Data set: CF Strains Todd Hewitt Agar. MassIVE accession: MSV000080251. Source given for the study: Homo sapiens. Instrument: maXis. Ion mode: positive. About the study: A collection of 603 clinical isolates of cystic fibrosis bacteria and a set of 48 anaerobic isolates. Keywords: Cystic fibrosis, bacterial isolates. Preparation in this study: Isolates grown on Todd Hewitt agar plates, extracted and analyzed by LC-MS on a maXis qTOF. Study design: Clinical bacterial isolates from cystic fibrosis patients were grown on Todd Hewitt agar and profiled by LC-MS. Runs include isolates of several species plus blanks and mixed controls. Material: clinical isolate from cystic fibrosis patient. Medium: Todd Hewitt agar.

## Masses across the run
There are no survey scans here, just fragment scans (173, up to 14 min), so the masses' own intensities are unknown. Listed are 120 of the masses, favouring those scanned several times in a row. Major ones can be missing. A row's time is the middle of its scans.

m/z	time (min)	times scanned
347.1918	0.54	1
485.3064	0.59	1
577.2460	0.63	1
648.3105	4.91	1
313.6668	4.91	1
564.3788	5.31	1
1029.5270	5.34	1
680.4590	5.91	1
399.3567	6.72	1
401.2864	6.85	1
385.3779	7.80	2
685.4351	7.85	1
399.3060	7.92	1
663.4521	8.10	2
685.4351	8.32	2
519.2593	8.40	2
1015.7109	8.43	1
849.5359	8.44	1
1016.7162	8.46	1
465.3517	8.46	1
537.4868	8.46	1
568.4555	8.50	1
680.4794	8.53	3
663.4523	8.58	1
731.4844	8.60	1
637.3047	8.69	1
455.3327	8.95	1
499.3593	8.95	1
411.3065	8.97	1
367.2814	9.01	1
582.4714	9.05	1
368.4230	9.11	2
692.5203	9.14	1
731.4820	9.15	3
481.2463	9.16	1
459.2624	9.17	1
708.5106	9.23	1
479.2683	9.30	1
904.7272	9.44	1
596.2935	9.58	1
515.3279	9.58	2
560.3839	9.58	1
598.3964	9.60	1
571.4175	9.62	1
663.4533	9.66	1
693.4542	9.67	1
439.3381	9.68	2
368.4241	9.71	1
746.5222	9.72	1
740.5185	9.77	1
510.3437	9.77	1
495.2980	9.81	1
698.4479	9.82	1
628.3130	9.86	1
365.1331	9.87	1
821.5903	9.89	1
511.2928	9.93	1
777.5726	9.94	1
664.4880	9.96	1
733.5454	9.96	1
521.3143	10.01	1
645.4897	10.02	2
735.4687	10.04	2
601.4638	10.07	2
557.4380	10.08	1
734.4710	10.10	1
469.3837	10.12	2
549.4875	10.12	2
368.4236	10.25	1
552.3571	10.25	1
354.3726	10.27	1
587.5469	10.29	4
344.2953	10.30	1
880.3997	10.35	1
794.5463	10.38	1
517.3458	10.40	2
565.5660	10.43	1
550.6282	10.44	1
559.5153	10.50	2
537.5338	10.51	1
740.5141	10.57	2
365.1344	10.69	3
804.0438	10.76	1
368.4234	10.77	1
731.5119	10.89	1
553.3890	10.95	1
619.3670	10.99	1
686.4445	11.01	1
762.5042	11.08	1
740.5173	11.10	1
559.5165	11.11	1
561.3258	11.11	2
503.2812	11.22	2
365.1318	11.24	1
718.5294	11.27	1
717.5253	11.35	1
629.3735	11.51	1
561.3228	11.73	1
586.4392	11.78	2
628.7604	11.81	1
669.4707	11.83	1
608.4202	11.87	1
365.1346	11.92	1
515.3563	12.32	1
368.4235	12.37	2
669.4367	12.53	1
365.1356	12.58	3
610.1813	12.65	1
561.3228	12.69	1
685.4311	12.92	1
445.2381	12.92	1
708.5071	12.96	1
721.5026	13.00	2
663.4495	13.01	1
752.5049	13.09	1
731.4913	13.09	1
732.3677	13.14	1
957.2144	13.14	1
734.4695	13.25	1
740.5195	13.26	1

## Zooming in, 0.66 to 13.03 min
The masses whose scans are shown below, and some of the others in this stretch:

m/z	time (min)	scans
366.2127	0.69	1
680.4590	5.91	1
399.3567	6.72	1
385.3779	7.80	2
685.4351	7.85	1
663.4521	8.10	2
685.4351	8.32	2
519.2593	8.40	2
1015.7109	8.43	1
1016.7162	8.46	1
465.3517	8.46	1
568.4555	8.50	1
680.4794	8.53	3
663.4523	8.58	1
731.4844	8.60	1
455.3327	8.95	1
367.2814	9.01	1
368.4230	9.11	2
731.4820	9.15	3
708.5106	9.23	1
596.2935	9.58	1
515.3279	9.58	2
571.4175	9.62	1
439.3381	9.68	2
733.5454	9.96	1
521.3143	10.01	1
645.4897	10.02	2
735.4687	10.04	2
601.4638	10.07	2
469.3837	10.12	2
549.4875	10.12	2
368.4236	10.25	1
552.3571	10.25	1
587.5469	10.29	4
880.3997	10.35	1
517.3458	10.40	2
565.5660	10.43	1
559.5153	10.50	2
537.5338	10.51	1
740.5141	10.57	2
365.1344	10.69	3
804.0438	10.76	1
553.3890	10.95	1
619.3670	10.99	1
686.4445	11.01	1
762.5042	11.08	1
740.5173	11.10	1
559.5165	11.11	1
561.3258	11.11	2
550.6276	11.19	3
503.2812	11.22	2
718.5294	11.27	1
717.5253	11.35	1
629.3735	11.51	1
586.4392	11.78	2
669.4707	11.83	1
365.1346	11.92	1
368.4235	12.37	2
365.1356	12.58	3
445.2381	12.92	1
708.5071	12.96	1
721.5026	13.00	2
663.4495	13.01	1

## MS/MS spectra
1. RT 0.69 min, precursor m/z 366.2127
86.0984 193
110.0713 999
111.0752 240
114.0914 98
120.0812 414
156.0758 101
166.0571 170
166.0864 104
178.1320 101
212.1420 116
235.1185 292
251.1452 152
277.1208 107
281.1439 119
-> Ion formula probably C17H28N5O4+.
Possible structures for C17H27N5O4 [M+H]+ (probability):
- 0.20 CCC(C)C(N)C(=O)NC(Cc1cnc[nH]1)C(=O)N1CCCC1C(=O)O
- 0.07 CC(C)CC(N)C(=O)NC(Cc1cnc[nH]1)C(=O)N1CCCC1C(=O)O
- 0.05 CCC(C)C(NC(=O)C(N)Cc1cnc[nH]1)C(=O)N1CCCC1C(=O)O
- 0.04 CC(C)CC(NC(=O)C(Cc1cnc[nH]1)NC(=O)C1CCCN1)C(=O)O
- 0.04 CC(C)CC(NC(=O)C1CCCN1C(=O)C(N)Cc1cnc[nH]1)C(=O)O
- 0.60 other
Peaks:
- m/z 235.1185 C11H15N4O2+
- m/z 212.1420 C15H18N+
- m/z 178.1320 C10H16N3+
- m/z 166.0864 C9H12NO2+
- m/z 156.0758 C6H10N3O2+
- m/z 120.0812 C8H10N+
- m/z 114.0914 C6H12NO+
- m/z 110.0713 C5H8N3+

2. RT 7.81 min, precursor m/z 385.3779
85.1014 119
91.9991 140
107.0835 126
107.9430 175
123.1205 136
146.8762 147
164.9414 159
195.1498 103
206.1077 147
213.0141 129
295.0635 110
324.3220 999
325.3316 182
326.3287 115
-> Ion formula probably C23H49N2O2+. A better scan would help confirm this. Much of the strong signal is not assigned to this ion.

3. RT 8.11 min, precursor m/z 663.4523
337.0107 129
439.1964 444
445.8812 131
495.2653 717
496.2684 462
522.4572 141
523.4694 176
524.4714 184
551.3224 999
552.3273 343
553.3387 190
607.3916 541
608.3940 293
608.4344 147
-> Tentatively Tris(2,4-di-tert-butylphenyl)phosphate, CC(C)(C)c1ccc(OP(=O)(Oc2ccc(C(C)(C)C)cc2C(C)(C)C)Oc2ccc(C(C)(C)C)cc2C(C)(C)C)c(C(C)(C)C)c1 or a related isomer (C42H63O4P, [M+H]+).
Possible structures for C42H63O4P [M+H]+ (probability):
- 0.43 Tris(2,4-di-tert-butylphenyl)phosphate, CC(C)(C)c1ccc(OP(=O)(Oc2ccc(C(C)(C)C)cc2C(C)(C)C)Oc2ccc(C(C)(C)C)cc2C(C)(C)C)c(C(C)(C)C)c1
- 0.06 tris(2,6-ditert-butylphenyl) phosphate, CC(C)(C)c1cccc(C(C)(C)C)c1OP(=O)(Oc1c(C(C)(C)C)cccc1C(C)(C)C)Oc1c(C(C)(C)C)cccc1C(C)(C)C
- 0.51 other
Peaks:
- m/z 607.3916 C38H56O4P+ (loss of C4H8)
- m/z 553.3387 C34H50O4P+
- m/z 551.3224 C34H48O4P+
- m/z 495.2653 C30H40O4P+

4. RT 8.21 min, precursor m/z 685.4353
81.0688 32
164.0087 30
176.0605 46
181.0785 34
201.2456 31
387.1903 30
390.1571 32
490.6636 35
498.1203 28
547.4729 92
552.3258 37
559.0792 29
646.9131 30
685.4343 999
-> The ion is C42H63NaO4P+. This ion alone may not settle the call.

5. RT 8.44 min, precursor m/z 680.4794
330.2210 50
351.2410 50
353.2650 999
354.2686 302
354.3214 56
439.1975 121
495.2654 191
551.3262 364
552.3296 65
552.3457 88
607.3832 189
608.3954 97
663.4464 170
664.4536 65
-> Ion formula probably C42H67NO4P+.

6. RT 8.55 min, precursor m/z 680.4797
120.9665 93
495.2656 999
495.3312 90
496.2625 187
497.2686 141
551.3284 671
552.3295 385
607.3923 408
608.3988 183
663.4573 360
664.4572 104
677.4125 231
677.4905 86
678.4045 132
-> Likely Tris(2,4-di-tert-butylphenyl)phosphate, CC(C)(C)c1ccc(OP(=O)(Oc2ccc(C(C)(C)C)cc2C(C)(C)C)Oc2ccc(C(C)(C)C)cc2C(C)(C)C)c(C(C)(C)C)c1 (C42H63O4P, [M+NH4]+). Class: Organic phosphoric acids and derivatives.
Possible structures for C42H63O4P [M+NH4]+ (probability):
- 0.75 Tris(2,4-di-tert-butylphenyl)phosphate, CC(C)(C)c1ccc(OP(=O)(Oc2ccc(C(C)(C)C)cc2C(C)(C)C)Oc2ccc(C(C)(C)C)cc2C(C)(C)C)c(C(C)(C)C)c1
- 0.25 other
Peaks:
- m/z 607.3923 C38H56O4P+ (loss of C4H11N)
- m/z 551.3284 C34H48O4P+
- m/z 496.2625 C29H39NO4P+
- m/z 495.2656 C30H40O4P+

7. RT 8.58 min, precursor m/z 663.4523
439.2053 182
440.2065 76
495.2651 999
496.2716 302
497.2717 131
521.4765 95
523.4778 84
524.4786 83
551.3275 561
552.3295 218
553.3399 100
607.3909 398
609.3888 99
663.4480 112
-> Elutes with scan 6, and the two masses fit one molecule, C42H63O4P, as [M+NH4]+ there and [M+H]+ here. Level 3: C42H63O4P | [M+H]+ | Tris(2,4-di-tert-butylphenyl)phosphate or isomer | CC(C)(C)c1ccc(OP(=O)(Oc2ccc(C(C)(C)C)cc2C(C)(C)C)Oc2ccc(C(C)(C)C)cc2C(C)(C)C)c(C(C)(C)C)c1.
Peaks:
- m/z 663.4480 C42H64O4P+ precursor
- m/z 607.3909 C38H56O4P+ (loss of C4H8)
- m/z 553.3399 C34H50O4P+
- m/z 551.3275 C34H48O4P+
- m/z 495.2651 C30H40O4P+
- m/z 439.2053 C26H32O4P+

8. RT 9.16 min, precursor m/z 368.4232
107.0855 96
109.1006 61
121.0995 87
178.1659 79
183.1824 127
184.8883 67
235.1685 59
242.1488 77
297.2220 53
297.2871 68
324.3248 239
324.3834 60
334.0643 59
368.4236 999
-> Ion formula probably C25H54N+. A better scan would help confirm this.

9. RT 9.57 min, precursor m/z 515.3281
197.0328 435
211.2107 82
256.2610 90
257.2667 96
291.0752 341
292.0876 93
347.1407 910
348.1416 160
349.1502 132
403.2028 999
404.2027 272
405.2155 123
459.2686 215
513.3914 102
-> Ion formula probably C31H48O4P+. A better scan would help confirm this.
Peaks:
- m/z 405.2155 C23H34O4P+
- m/z 403.2028 C23H32O4P+
- m/z 347.1407 C19H24O4P+
- m/z 291.0752 C15H16O4P+

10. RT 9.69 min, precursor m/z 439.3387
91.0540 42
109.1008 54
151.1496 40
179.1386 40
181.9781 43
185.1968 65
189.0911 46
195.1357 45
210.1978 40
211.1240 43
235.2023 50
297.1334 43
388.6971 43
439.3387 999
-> Ion formula probably C24H48NaO5+. This ion alone may not settle the call.

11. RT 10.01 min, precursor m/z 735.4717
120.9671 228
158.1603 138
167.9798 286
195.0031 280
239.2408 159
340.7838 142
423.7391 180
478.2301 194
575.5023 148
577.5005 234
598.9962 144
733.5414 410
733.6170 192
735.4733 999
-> Ion formula probably C40H73KO7P+. This ion alone may not settle the call.

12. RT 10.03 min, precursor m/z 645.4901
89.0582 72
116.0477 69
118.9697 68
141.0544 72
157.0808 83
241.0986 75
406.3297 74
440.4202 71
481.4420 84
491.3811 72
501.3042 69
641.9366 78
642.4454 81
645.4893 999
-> Ion formula probably C34H70NaO9+. This ion alone may not settle the call.

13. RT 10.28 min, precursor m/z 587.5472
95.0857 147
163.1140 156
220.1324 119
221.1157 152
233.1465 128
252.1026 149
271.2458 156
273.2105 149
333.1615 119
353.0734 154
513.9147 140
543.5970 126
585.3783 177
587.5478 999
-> Ion formula probably C36H72N2NaO2+. This ion alone may not settle the call. Much of the strong signal is not assigned to this ion.

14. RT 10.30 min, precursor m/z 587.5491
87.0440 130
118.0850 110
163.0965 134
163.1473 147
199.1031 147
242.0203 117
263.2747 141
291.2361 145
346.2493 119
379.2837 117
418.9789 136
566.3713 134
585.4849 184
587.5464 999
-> Ion formula probably C36H72N2NaO2+. This ion alone may not settle the call.

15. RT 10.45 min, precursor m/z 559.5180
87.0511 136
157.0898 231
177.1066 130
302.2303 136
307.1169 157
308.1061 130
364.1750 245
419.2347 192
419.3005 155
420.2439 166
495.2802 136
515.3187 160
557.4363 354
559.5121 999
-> Ion formula probably C34H68N2NaO2+. This ion alone may not settle the call. Much of the strong signal is not assigned to this ion.

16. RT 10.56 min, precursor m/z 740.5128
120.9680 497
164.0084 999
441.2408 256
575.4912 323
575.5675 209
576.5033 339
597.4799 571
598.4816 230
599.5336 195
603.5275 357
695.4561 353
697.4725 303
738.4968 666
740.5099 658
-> Neutral losses: C2H7N to 695.4561.

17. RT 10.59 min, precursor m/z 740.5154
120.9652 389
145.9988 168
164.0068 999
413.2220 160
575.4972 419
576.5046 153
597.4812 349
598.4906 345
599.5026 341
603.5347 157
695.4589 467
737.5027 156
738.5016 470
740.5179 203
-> Ion formula probably C41H75NO8P+. A better scan would help confirm this.
Peaks:
- m/z 740.5179 C41H75NO8P+ precursor
- m/z 695.4589 C39H68O8P+ (loss of C2H7N)
- m/z 603.5347 C39H71O4+
- m/z 599.5026 C39H67O4+
- m/z 598.4906 C35H69NO4P+
- m/z 145.9988 C4H5NO3P+

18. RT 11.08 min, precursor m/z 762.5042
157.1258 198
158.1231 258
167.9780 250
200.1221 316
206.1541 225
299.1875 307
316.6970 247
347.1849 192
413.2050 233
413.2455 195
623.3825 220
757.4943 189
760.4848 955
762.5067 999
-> No annotation.

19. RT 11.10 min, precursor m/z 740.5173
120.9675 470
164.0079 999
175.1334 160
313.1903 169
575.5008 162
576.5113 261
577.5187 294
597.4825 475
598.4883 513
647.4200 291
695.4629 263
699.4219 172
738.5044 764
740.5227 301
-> A weak lead: PE 34:1, C39H76NO8P, [M+Na]+. This ion alone may not settle the call.
Peaks:
- m/z 740.5227 C39H76NNaO8P+ precursor
- m/z 695.4629 C37H69NaO8P+ (loss of C2H7N)
- m/z 598.4883 C33H70NNaO4P+
- m/z 175.1334 C9H19O3+
- m/z 164.0079 C2H8NNaO4P+
- m/z 120.9675 C2H2O4P+

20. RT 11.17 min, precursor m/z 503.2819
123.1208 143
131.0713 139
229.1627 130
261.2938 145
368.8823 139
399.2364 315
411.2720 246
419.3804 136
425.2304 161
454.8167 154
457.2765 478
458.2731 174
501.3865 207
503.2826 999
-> Neutral losses: CH2O2 to 457.2765.

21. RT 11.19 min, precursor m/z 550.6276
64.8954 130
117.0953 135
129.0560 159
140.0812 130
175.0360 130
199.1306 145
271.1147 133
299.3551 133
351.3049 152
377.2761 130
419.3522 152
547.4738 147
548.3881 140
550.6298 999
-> Ion formula probably C38H80N+. Much of the strong signal is not assigned to this ion.

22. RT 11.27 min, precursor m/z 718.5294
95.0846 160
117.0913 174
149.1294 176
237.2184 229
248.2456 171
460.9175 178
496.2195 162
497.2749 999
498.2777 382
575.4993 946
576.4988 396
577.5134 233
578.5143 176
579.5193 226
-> Ion formula probably C35H76NO13+. The call may need more than this one scan.

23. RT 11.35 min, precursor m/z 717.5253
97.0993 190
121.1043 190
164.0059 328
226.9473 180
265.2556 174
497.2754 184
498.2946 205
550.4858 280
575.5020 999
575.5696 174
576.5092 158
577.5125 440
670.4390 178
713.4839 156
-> Ion formula probably C39H75NO8P+. What was isolated is the M+1 isotope of that ion.

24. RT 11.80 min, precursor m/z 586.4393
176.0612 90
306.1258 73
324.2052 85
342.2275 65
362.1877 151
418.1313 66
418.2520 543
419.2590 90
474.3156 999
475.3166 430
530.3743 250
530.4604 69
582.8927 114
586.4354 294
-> Ion formula probably C38H56N3O2+. A better scan would help confirm this.

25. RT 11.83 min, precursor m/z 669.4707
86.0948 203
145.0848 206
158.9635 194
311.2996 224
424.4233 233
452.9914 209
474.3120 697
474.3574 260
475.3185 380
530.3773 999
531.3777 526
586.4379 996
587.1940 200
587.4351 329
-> By mass alone: 86.0948 C5H12N+. Often a marker: 86.0948 (leucine or isoleucine immonium); isomers are possible.

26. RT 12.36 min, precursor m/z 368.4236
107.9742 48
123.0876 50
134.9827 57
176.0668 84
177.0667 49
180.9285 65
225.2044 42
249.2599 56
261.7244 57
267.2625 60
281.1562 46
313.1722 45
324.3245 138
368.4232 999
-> Ion formula probably C25H54N+. A better scan would help confirm this.

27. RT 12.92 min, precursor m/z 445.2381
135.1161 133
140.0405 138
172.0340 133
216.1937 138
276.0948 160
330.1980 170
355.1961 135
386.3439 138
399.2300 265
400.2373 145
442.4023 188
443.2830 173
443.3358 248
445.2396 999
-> Neutral losses: CH2O2 to 399.2300. By mass alone: 135.1161 C10H15+.

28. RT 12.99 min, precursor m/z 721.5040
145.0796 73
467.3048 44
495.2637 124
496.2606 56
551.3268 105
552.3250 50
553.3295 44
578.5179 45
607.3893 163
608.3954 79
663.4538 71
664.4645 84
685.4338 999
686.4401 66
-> Ion formula probably C44H70N2O4P+. This ion alone may not settle the call. Much of the strong signal is not assigned to this ion.

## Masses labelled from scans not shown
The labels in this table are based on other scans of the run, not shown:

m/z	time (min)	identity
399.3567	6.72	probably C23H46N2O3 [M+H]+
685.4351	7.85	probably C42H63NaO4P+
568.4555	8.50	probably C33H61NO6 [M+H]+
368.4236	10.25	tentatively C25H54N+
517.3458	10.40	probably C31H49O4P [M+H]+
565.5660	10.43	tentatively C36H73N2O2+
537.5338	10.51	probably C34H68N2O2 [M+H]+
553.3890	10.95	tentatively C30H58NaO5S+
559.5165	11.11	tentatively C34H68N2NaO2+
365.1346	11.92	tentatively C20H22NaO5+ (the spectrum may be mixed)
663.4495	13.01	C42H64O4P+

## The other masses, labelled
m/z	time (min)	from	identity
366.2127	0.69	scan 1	tentatively C17H28N5O4+
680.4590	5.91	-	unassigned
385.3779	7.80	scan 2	tentatively C23H49N2O2+ (the spectrum may be mixed)
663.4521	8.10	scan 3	tentatively Tris(2,4-di-tert-butylphenyl)phosphate or an isomer, C42H63O4P [M+H]+, usually a lab contaminant
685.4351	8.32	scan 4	probably C42H63NaO4P+
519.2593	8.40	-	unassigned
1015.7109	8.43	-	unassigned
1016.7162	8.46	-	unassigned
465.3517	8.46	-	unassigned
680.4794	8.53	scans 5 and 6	likely Tris(2,4-di-tert-butylphenyl)phosphate, C42H63O4P [M+NH4]+, usually a lab contaminant
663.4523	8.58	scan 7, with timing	probably [M+H]+ of the molecule that gives 680.4794 (likely Tris(2,4-di-tert-butylphenyl)phosphate), usually a lab contaminant
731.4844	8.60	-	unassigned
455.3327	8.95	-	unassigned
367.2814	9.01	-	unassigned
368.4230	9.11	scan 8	tentatively C25H54N+
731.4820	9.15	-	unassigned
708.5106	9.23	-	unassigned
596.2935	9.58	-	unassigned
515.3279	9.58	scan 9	tentatively C31H48O4P+
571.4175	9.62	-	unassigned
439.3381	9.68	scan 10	tentatively C24H48NaO5+
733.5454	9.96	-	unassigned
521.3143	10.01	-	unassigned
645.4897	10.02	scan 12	tentatively C34H70NaO9+
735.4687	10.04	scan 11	tentatively C40H73KO7P+
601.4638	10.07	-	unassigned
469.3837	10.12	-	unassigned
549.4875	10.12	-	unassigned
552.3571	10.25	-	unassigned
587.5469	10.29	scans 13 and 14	tentatively C36H72N2NaO2+ (the spectrum may be mixed)
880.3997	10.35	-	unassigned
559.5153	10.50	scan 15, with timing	probably [M+Na]+ of the molecule that gives 537.5338 (C34H68N2O2)
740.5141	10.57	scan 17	tentatively C41H75NO8P+
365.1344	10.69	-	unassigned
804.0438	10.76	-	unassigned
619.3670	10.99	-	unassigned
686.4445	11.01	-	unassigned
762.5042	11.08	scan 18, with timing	probably [M+2Na-H]+ of the molecule that gives 740.5173 (tentatively PE 34:1)
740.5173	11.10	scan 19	tentatively PE 34:1, C39H76NO8P [M+Na]+
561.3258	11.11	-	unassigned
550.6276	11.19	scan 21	tentatively C38H80N+ (the spectrum may be mixed)
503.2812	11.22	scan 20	unassigned
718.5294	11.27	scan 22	tentatively C35H76NO13+
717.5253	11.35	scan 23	perhaps an isotope peak of C39H75NO8P+
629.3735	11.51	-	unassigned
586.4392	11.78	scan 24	tentatively C38H56N3O2+
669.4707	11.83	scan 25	unassigned
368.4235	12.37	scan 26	tentatively C25H54N+
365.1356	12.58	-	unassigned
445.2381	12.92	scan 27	unassigned
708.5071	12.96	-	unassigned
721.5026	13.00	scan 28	tentatively C44H70N2O4P+ (the spectrum may be mixed)

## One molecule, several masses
- At 8.53 min, 2 masses probably come from one molecule, likely Tris(2,4-di-tert-butylphenyl)phosphate (C42H63O4P), usually a lab contaminant: 680.4794 [M+NH4]+ and 663.4523 [M+H]+.
- At 10.51 min, 2 masses probably come from one molecule, C34H68N2O2: 537.5338 [M+H]+ and 559.5153 [M+Na]+.
- At 11.10 min, 2 masses probably come from one molecule, tentatively PE 34:1 (C39H76NO8P): 740.5173 [M+Na]+ and 762.5042 [M+2Na-H]+.